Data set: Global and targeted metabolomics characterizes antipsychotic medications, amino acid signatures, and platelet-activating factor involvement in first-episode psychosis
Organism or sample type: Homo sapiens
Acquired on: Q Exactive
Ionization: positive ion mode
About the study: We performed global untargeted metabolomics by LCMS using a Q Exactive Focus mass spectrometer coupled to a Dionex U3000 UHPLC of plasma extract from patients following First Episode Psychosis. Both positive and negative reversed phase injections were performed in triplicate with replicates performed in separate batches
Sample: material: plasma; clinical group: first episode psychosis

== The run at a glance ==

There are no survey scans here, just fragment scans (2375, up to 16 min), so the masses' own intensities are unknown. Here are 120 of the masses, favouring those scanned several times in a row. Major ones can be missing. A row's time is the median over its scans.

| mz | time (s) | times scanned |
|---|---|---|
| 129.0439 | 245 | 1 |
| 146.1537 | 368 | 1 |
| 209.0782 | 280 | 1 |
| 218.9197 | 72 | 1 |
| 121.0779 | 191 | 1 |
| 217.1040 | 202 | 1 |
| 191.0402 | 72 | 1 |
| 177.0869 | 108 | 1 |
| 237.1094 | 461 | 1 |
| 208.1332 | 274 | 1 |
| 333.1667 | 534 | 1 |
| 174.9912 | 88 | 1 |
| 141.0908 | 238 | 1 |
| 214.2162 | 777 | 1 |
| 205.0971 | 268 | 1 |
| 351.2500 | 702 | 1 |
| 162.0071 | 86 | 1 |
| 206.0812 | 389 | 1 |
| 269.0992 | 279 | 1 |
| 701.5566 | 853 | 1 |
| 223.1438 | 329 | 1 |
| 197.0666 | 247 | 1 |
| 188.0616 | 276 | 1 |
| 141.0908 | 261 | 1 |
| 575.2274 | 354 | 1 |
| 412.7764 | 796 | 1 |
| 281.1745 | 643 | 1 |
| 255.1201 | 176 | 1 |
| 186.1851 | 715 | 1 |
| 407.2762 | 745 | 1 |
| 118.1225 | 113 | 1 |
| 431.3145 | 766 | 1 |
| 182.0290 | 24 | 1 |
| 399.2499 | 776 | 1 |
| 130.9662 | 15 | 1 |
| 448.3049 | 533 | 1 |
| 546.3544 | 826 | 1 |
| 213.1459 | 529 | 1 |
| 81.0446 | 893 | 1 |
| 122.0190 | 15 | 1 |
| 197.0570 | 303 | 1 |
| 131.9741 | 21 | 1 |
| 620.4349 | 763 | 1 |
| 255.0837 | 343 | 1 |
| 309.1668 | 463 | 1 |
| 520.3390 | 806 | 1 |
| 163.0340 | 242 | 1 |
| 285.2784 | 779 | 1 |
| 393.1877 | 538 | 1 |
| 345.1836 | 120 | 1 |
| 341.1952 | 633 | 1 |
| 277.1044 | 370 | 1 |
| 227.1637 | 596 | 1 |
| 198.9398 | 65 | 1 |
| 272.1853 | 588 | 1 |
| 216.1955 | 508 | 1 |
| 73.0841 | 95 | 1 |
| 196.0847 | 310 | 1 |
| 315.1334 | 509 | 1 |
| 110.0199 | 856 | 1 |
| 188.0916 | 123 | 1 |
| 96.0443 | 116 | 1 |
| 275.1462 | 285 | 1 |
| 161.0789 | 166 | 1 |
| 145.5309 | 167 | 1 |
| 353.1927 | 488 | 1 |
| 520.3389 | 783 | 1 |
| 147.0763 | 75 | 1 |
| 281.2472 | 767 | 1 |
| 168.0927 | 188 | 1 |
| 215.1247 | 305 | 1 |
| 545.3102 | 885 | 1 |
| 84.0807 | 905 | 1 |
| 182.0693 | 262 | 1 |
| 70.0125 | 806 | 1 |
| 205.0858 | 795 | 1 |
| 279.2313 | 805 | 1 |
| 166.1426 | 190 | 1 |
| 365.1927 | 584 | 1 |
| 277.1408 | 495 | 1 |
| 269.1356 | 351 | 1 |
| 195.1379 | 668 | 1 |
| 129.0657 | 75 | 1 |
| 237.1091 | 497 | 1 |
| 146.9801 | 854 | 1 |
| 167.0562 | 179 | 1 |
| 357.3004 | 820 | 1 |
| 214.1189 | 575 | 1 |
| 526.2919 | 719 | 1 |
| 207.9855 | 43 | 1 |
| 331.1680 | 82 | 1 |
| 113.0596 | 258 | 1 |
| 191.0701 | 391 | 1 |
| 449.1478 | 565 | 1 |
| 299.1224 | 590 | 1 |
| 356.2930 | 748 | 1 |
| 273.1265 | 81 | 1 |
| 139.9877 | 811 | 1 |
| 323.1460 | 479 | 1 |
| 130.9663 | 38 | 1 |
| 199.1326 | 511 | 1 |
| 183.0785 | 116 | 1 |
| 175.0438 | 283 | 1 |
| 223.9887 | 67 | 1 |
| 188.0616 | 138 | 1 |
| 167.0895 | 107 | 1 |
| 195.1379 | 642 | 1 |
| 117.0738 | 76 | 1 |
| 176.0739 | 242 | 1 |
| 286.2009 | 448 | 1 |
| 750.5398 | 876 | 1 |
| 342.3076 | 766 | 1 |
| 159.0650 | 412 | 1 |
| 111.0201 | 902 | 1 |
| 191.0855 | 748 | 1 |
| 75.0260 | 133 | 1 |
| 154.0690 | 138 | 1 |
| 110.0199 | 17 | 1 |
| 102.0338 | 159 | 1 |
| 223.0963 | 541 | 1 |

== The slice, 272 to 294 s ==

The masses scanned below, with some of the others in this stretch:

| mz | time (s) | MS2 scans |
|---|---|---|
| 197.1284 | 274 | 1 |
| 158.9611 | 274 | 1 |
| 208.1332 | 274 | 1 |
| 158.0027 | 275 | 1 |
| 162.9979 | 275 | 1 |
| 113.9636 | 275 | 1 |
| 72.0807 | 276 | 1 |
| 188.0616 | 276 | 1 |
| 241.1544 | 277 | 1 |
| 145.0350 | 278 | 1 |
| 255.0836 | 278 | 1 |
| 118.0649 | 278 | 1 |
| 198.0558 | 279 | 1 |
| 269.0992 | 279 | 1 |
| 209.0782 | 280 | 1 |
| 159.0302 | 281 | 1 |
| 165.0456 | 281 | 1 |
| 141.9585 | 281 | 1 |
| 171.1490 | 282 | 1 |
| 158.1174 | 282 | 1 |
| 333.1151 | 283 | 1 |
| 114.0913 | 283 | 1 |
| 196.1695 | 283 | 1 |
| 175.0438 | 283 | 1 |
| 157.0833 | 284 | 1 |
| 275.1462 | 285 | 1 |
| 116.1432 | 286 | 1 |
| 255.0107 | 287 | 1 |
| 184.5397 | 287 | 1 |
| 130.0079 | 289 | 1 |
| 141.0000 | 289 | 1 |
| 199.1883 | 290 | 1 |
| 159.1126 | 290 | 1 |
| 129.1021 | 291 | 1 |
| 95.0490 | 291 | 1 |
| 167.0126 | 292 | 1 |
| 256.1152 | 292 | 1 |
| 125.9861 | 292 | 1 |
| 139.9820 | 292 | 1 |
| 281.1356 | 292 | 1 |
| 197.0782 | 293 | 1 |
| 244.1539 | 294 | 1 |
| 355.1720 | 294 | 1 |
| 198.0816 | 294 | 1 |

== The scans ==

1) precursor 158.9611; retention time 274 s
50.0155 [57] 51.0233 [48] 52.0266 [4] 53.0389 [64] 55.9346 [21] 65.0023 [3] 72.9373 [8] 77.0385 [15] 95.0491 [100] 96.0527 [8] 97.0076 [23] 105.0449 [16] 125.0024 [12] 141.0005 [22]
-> Likely iron adduct ion: FeC3H5NO3+. A better scan would help confirm this. (p = 0.95)

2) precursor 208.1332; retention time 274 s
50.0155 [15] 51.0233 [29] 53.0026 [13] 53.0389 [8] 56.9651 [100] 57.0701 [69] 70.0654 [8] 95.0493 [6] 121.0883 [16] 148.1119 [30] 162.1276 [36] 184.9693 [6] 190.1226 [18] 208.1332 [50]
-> Fragment formulas: 162.1276 C11H16N+, 148.1119 C10H14N+, 57.0701 C4H9+, 51.0233 C4H3+. Ion formula probably C12H18NO2+. (p = 0.85)

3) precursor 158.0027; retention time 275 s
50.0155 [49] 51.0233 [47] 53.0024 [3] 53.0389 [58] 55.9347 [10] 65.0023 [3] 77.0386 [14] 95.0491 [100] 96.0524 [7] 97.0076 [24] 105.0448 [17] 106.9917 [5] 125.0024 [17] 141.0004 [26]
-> Fragments with one fitting formula: 51.0233 C4H3+.

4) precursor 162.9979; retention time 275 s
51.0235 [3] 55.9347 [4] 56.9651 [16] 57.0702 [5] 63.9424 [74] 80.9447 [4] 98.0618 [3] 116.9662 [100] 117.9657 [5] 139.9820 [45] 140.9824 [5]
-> Likely inorganic or metal-containing ion. (p = 0.80)

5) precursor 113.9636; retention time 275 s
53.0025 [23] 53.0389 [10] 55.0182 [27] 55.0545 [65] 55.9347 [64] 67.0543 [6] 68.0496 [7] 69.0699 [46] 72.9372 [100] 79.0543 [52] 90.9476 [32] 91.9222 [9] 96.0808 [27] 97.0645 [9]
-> Likely iron adduct ion: FeC2H4NO+. (p = 0.93)

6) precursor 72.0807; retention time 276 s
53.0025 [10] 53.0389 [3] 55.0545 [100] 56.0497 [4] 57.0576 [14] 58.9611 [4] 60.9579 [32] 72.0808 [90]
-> Assigned product ions: 56.0497 C3H6N+, 55.0545 C4H7+. The ion is C4H10N+. (p = 1.00)

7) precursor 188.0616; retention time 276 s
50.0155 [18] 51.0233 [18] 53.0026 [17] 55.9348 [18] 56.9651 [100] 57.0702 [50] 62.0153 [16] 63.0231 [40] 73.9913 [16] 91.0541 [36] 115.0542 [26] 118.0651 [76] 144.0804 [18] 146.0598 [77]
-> No confident match or formula.

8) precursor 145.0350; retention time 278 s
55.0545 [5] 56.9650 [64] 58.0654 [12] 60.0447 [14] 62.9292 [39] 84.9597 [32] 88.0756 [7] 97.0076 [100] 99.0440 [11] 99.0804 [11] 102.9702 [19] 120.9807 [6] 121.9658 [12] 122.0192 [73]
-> Fragments with one fitting formula: 99.0440 C5H7O2+.

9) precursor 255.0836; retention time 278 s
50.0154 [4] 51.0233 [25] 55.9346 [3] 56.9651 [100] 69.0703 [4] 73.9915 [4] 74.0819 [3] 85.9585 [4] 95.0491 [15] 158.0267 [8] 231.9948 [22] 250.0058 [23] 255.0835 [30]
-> Fragments with one fitting formula: 95.0491 C6H7O+, 51.0233 C4H3+.

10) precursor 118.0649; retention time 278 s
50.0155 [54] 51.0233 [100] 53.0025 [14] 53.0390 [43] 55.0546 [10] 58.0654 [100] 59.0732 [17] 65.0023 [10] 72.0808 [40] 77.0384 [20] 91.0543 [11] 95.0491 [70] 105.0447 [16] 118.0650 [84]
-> Assigned ions: 53.0390 C4H5+, 51.0233 C4H3+. The ion is C8H8N+.

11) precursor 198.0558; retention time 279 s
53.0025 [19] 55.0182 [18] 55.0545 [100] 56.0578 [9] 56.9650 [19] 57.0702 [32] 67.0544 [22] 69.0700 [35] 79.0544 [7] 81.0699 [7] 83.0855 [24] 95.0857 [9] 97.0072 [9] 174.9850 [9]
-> No confident match or formula.

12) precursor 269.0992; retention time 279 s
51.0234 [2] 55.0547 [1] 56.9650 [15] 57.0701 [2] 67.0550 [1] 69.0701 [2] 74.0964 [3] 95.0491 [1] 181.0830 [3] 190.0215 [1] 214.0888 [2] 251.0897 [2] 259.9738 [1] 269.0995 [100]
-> Assigned ions: 251.0897 C11H16NaO5+, 181.0830 C8H14NaO3+, 57.0701 C4H9+, 51.0234 C4H3+. Ion formula probably C11H18NaO6+.

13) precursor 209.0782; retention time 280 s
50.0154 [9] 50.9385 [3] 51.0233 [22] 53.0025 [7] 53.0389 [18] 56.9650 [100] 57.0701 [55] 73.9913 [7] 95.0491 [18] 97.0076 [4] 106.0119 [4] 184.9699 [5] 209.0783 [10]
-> Fragments with one fitting formula: 95.0491 C6H7O+, 57.0701 C4H9+, 53.0389 C4H5+, 51.0233 C4H3+.

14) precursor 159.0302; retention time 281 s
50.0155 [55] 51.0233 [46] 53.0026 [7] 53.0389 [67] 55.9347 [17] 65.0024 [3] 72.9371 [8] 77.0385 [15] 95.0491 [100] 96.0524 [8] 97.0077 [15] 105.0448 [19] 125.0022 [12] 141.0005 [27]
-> The ion is C6H8NO2S+. (p = 0.98) Class: Benzene and substituted derivatives. The selected precursor is its M+1 isotope peak.

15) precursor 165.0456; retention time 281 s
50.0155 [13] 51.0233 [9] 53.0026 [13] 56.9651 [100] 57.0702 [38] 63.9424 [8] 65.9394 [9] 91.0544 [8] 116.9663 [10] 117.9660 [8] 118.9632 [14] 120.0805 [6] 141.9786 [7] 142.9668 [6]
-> Fragments with one fitting formula: 91.0544 C7H7+, 51.0233 C4H3+.

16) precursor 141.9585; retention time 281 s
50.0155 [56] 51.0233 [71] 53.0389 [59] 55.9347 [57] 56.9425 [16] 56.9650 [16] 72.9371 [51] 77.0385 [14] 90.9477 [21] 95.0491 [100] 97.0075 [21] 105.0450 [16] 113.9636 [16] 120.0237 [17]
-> Likely iron adduct ion: FeC3H4NO2+. (p = 0.97)

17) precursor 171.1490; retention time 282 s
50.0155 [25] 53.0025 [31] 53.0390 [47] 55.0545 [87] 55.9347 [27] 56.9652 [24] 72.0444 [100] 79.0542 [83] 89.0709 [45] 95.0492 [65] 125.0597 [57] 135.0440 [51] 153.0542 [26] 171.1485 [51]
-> Fragment formulas: 89.0709 C3H9N2O+, 79.0542 C6H7+, 72.0444 C3H6NO+, 55.0545 C4H7+, 53.0390 C4H5+, 53.0025 C3HO+. Ion C9H19N2O+, likely [M+H]+ of C9H18N2O; structure open. (p = 0.79)

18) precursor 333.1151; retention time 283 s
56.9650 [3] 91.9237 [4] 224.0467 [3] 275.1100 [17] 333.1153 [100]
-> Ion formula probably C12H22NaO9+. A better scan would help confirm this. (p = 0.86)

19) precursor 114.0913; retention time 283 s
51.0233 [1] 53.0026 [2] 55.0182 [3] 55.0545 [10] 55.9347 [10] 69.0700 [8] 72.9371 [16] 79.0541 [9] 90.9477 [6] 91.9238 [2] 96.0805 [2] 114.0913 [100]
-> Assigned ions: 79.0541 C6H7+, 69.0700 C5H9+, 55.0545 C4H7+. The ion is C6H12NO+.

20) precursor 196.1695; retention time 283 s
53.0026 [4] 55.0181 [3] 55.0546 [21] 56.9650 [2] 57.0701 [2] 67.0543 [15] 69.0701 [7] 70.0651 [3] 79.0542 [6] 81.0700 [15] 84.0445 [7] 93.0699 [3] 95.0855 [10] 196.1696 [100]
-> Assigned ions: 81.0700 C6H9+, 67.0543 C5H7+, 55.0546 C4H7+. Ion C12H22NO+, likely [M+H]+ of C12H21NO; structure open. (p = 0.74).
Candidates for C12H21NO [M+H]+, with the chance of each: 5-[(E)-oct-1-enyl]pyrrolidin-2-one, CCCCCCC=CC1CCC(=O)N1 (0.16); something else (0.84)

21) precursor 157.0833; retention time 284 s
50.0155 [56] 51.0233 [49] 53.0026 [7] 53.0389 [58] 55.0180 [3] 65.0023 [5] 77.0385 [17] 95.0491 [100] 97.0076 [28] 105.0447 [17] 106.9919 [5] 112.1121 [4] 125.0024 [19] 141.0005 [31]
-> Ion formula probably C6H14NaO3+. The call may need more than this one scan.

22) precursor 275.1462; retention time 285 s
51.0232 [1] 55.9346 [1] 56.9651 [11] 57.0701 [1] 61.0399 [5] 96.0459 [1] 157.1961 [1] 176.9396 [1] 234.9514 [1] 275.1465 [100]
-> Fragments with one fitting formula: 57.0701 C4H9+, 51.0232 C4H3+.

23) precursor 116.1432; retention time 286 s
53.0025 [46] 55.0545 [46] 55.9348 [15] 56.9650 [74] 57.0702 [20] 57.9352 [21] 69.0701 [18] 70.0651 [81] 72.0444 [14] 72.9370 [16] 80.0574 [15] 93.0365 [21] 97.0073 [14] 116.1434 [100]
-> Neutral losses: C3H9N to 57.0702. Fragments with one fitting formula: 57.0702 C4H9+.

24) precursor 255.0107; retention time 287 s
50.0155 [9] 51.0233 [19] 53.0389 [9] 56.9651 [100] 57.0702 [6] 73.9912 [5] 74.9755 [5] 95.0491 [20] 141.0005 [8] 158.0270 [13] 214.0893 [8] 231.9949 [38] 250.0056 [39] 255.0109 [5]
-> Fragments with one fitting formula: 53.0389 C4H5+, 51.0233 C4H3+.

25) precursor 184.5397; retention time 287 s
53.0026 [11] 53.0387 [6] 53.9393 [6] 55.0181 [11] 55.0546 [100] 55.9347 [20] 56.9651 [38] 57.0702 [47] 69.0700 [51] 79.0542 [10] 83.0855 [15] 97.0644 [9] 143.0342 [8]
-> No confident match or formula.

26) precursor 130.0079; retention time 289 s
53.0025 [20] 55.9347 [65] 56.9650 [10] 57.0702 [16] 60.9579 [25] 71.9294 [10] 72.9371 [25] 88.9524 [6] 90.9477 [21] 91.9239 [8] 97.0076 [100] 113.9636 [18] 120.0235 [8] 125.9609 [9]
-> Likely inorganic or metal-containing ion. (p = 0.80)

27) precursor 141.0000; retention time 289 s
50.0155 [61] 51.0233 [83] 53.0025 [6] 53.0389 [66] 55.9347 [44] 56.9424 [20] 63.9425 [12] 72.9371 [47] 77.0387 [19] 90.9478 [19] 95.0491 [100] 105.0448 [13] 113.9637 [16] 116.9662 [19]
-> Fragments: 77.0387 C6H5+, 53.0389 C4H5+, 51.0233 C4H3+. The ion is C6H5O2S+. Some main peaks are unassigned, so the spectrum may be mixed.

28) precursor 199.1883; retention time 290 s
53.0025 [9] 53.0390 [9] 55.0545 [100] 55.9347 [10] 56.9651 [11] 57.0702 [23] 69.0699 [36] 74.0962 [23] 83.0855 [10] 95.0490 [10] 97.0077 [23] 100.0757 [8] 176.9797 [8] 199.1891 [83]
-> Fragments with one fitting formula: 74.0962 C4H12N+.

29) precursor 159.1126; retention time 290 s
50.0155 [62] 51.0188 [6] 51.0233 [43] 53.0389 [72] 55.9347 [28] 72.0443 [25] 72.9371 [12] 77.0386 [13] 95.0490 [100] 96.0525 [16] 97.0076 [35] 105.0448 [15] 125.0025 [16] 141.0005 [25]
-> Assigned ions: 95.0490 C6H7O+, 53.0389 C4H5+. Ion formula probably C7H15N2O2+. (p = 0.59)

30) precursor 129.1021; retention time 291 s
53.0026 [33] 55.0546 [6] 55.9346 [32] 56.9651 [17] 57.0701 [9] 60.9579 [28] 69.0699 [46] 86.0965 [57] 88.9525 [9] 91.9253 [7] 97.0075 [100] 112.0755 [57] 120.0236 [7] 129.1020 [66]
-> Fragment formulas: 112.0755 C6H10NO+, 86.0965 C5H12N+, 69.0699 C5H9+, 57.0701 C4H9+, 55.0546 C4H7+, 53.0026 C3HO+. Ion C6H13N2O+, likely [M+H]+ of C6H12N2O; structure open. (p = 0.78).
Candidates for C6H12N2O [M+H]+, with the chance of each: piperidine-1-carboxamide, NC(=O)N1CCCCC1 (0.37); 5-isocyanatopentan-1-amine, NCCCCCN=C=O (0.09); 1,3-diazocan-2-one, O=C1NCCCCCN1 (0.04); 4-methyl-1,3-diazepan-2-one, CC1CCCNC(=O)N1 (0.04); something else (0.46)

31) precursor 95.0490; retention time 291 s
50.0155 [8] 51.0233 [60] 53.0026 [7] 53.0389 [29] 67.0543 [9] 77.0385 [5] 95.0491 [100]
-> Fragment formulas: 67.0543 C5H7+, 53.0389 C4H5+, 51.0233 C4H3+. The ion is C6H7O+. (p = 1.00) Class: Phenols.

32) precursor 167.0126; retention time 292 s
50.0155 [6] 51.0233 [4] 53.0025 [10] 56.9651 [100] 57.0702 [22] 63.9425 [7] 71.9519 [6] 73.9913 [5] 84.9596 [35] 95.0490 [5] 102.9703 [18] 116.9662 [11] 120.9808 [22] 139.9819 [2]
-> Likely inorganic or metal-containing ion. (p = 0.80)

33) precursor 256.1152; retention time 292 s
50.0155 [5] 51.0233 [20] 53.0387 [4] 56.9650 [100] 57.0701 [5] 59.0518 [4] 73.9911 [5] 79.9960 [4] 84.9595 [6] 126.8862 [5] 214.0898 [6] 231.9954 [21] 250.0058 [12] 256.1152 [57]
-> Fragments with one fitting formula: 57.0701 C4H9+, 51.0233 C4H3+.

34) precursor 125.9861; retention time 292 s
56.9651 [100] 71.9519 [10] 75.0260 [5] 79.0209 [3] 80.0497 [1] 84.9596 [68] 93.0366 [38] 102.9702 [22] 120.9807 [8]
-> Likely inorganic or metal-containing ion. (p = 0.80)

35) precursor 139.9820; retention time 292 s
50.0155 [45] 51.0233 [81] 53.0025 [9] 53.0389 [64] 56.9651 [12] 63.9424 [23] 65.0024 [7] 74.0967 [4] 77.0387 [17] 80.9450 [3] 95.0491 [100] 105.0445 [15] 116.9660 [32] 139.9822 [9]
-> No annotation.

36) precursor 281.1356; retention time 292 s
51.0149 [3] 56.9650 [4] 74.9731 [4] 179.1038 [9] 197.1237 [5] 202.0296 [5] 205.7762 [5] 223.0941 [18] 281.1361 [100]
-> Fragment formulas: 223.0941 C10H16NaO4+, 179.1038 C9H16NaO2+. Ion formula probably C13H22NaO5+. (p = 0.50).
Candidates for C13H22O5 [M+Na]+, with the chance of each: CC(C)(C)OC(=O)CC1CC(C=O)OC(C)(C)O1 (0.16); something else (0.84)

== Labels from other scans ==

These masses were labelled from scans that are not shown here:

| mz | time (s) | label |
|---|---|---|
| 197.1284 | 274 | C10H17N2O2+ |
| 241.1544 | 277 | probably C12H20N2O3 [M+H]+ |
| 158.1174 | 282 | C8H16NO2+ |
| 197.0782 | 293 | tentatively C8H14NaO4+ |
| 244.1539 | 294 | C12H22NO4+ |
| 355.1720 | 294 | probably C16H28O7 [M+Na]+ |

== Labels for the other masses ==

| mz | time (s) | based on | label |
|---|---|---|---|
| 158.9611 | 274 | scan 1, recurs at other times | probably an iron adduct ion (perhaps background, or a peak's tail) |
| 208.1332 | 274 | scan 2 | tentatively C12H18NO2+ |
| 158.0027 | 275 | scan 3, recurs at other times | no label (perhaps background, or a peak's tail) |
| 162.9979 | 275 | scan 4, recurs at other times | probably an inorganic or metal-containing ion (perhaps background, or a peak's tail) |
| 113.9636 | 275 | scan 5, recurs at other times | probably an iron adduct ion (perhaps background, or a peak's tail) |
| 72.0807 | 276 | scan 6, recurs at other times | C4H10N+ (perhaps background, or a peak's tail) |
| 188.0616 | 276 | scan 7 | no label |
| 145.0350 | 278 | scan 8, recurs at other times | no label (perhaps background, or a peak's tail) |
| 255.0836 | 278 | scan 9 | no label |
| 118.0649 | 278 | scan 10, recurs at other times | probably C8H8N+ (perhaps background, or a peak's tail) |
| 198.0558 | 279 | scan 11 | no label |
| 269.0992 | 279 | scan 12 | tentatively C11H18NaO6+ |
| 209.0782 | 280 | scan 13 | no label |
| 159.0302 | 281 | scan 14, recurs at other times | perhaps an isotope peak of C6H8NO2S+ (perhaps background, or a peak's tail) |
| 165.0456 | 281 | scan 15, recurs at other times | no label (perhaps background, or a peak's tail) |
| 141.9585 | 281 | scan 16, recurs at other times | probably an iron adduct ion (perhaps background, or a peak's tail) |
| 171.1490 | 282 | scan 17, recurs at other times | probably C9H18N2O [M+H]+ (perhaps background, or a peak's tail) |
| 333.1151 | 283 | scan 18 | tentatively C12H22NaO9+ |
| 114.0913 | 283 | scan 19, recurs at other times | probably C6H12NO+ (perhaps background, or a peak's tail) |
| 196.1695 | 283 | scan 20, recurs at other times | probably C12H21NO [M+H]+ (perhaps background, or a peak's tail) |
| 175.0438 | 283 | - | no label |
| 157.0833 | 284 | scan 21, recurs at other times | tentatively C6H14NaO3+ (perhaps background, or a peak's tail) |
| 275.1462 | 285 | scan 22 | no label |
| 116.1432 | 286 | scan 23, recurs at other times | no label (perhaps background, or a peak's tail) |
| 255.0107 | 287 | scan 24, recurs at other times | no label (perhaps background, or a peak's tail) |
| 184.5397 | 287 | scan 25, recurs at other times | no label (perhaps background, or a peak's tail) |
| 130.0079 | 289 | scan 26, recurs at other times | probably an inorganic or metal-containing ion (perhaps background, or a peak's tail) |
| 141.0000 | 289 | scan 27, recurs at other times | probably C6H5O2S+ (the spectrum may be mixed) (perhaps background, or a peak's tail) |
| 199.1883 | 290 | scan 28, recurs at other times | no label (perhaps background, or a peak's tail) |
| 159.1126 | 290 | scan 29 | tentatively C7H15N2O2+ |
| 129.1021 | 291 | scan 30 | probably C6H12N2O [M+H]+ |
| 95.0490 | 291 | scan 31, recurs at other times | C6H7O+ (perhaps background, or a peak's tail) |
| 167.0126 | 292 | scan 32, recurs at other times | probably an inorganic or metal-containing ion (perhaps background, or a peak's tail) |
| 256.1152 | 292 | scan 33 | no label |
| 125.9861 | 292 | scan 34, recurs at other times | probably an inorganic or metal-containing ion (perhaps background, or a peak's tail) |
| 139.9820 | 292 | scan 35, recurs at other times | no label (perhaps background, or a peak's tail) |
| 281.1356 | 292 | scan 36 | tentatively C13H22NaO5+ |
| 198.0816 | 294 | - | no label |